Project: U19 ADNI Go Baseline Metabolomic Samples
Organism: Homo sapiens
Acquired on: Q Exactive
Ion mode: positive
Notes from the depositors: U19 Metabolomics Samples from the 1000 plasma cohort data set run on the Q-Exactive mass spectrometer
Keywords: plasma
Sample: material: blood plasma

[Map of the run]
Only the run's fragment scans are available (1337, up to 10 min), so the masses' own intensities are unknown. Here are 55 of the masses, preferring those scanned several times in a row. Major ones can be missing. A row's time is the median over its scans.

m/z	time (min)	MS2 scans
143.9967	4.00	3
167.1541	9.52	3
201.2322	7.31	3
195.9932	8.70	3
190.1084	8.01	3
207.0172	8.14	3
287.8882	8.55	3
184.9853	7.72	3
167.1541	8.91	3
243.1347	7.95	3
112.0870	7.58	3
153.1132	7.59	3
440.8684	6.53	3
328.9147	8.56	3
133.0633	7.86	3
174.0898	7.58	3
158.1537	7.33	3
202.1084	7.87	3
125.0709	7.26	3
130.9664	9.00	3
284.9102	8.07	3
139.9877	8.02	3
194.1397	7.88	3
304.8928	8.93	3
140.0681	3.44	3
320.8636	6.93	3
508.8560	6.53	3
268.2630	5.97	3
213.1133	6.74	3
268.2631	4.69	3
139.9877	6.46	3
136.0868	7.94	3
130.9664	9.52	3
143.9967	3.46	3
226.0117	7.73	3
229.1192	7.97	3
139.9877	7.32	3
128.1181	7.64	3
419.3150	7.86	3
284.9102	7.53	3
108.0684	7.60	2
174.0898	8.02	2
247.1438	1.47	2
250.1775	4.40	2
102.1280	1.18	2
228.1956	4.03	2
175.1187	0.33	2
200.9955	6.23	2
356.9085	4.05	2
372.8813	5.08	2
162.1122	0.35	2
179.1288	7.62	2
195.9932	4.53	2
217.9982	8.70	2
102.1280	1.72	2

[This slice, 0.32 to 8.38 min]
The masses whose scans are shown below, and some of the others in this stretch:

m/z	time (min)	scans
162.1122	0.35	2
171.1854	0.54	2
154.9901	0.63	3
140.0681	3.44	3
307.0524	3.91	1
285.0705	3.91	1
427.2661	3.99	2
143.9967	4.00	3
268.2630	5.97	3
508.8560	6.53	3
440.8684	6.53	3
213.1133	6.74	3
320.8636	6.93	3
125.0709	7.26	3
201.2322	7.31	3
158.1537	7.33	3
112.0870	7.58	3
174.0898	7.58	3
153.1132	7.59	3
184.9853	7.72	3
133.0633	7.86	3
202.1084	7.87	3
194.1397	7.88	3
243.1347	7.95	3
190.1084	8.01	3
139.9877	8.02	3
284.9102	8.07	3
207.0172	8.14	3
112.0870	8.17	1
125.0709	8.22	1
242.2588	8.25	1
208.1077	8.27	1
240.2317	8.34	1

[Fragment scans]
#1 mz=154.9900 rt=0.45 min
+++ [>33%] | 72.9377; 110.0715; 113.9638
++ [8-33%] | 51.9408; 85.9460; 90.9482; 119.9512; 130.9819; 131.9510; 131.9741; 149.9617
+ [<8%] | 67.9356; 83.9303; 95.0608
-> Reads as inorganic or metal-containing ion. (p = 0.80)

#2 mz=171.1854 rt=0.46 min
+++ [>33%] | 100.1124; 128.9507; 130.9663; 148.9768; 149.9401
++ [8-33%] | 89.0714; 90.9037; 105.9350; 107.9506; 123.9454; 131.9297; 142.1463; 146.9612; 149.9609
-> Likely formula C10H22N2 ([M+H]+, ion C10H23N2+). Some main peaks are unassigned, so the spectrum may be mixed.

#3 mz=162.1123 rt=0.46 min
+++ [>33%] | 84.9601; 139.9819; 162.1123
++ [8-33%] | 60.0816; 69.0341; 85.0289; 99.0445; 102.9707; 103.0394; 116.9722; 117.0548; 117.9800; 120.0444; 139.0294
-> Composition C7H16NO3+; not identified further.

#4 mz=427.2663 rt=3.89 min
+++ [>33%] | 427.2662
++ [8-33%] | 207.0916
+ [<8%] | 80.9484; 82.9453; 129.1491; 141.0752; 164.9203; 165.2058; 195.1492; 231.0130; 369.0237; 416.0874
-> Tentative composition C21H40NaO7+. Another ion of the same compound would help confirm this.

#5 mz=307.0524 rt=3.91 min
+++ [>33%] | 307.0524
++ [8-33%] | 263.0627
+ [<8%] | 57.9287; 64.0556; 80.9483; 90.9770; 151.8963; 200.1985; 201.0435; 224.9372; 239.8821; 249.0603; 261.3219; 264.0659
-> Mass differences fit CO2 to 263.0627. No formula scored well. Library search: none.

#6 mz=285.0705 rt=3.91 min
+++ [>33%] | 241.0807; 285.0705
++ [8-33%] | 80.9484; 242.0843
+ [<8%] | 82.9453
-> Reads as inorganic or metal-containing ion. This scan alone may not settle the call. (p = 0.78)

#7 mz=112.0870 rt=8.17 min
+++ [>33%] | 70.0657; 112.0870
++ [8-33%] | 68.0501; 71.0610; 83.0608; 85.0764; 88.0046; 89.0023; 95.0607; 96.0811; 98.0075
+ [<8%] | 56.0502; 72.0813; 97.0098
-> Composition C5H10N3+; not identified further. (p = 1.00).
Peaks:
- 56.0502: C3H6N+ (C2H4N2 lost)
- 68.0501: C4H6N+ (CH4N2 lost)
- 70.0657: C4H8N+ (CH2N2 lost)
- 71.0610: C3H7N2+ (C2H3N lost)
- 72.0813: C4H10N+ (CN2 lost)
- 83.0608: C4H7N2+ (CH3N lost)
- 85.0764: C4H9N2+ (HCN lost)
- 95.0607: C5H7N2+ (NH3 lost)
- 112.0870: C5H10N3+ precursor

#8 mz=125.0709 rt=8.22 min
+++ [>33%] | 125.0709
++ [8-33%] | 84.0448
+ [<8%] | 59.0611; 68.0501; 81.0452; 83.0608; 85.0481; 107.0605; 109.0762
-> Composition C6H9N2O+; not identified further. (p = 1.00).
Peaks:
- 59.0611: C2H7N2+ (C4H2O lost)
- 68.0501: C4H6N+ (C2H3NO lost)
- 81.0452: C4H5N2+ (C2H4O lost)
- 83.0608: C4H7N2+ (C2H2O lost)
- 84.0448: C4H6NO+ (C2H3N lost)
- 107.0605: C6H7N2+ (H2O lost)
- 125.0709: C6H9N2O+ precursor

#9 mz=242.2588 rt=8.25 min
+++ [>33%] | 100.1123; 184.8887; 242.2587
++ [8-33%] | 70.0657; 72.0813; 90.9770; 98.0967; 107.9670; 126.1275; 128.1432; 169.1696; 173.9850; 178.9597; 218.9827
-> Composition C14H32N3+; not identified further. Another ion of the same compound would help confirm this. (p = 0.93).
Peaks:
- 70.0657: C4H8N+
- 72.0813: C4H10N+
- 98.0967: C6H12N+
- 100.1123: C6H14N+
- 126.1275: C8H16N+
- 128.1432: C8H18N+
- 169.1696: C10H21N2+ (C4H11N lost)
- 242.2587: C14H32N3+ precursor

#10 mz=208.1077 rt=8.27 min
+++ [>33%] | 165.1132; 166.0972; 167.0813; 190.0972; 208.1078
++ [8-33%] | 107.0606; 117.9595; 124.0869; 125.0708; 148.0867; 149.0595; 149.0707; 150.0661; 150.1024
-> Composition C10H14N3O2+; not identified further. (p = 0.92).
Peaks:
- 107.0606: C6H7N2+
- 124.0869: C6H10N3+ (C4H4O2 lost)
- 125.0708: C6H9N2O+ (C4H5NO lost)
- 148.0867: C8H10N3+ (C2H4O2 lost)
- 149.0595: C9H9O2+ (CH5N3 lost)
- 149.0707: C8H9N2O+ (C2H5NO lost)
- 150.0661: C7H8N3O+ (C3H6O lost)
- 150.1024: C8H12N3+ (C2H2O2 lost)
- 166.0972: C8H12N3O+ (C2H2O lost)
- 167.0813: C8H11N2O2+ (C2H3N lost)
- 190.0972: C10H12N3O+ (H2O lost)
- 208.1078: C10H14N3O2+ precursor

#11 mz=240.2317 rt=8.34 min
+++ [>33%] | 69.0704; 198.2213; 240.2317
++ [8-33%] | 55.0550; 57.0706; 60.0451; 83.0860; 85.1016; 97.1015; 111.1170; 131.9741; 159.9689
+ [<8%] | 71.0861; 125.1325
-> Composition C15H30NO+; not identified further. (p = 1.00).
Peaks:
- 55.0550: C4H7+
- 57.0706: C4H9+
- 60.0451: C2H6NO+
- 69.0704: C5H9+
- 71.0861: C5H11+
- 83.0860: C6H11+
- 85.1016: C6H13+
- 97.1015: C7H13+
- 111.1170: C8H15+
- 125.1325: C9H17+
- 198.2213: C13H28N+ (C2H2O lost)
- 240.2317: C15H30NO+ precursor

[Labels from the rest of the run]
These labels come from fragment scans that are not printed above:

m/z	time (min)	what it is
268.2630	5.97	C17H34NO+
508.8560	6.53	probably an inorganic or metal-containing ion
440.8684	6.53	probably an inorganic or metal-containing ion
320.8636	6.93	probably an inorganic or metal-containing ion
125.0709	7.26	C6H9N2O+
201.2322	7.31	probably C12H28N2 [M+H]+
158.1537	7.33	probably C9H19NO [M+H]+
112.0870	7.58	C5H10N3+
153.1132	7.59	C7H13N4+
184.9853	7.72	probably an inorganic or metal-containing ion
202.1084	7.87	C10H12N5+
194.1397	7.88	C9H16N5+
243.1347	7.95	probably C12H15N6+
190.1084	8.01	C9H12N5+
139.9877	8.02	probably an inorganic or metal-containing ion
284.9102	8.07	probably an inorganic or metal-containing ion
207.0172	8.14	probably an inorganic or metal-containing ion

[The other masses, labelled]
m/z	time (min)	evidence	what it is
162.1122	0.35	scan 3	probably C7H16NO3+
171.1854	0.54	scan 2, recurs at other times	probably C10H22N2 [M+H]+ (the spectrum may be mixed) (perhaps background, or a peak's tail)
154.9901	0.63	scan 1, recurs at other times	probably an inorganic or metal-containing ion (perhaps background, or a peak's tail)
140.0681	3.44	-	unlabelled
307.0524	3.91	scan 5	unlabelled
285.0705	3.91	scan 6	probably an inorganic or metal-containing ion
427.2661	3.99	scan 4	tentatively C21H40NaO7+
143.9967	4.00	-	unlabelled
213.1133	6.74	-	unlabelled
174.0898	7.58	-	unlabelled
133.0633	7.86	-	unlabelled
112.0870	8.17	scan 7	C5H10N3+
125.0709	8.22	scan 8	C6H9N2O+
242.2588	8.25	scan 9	probably C14H32N3+
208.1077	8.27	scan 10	C10H14N3O2+
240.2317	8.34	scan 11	C15H30NO+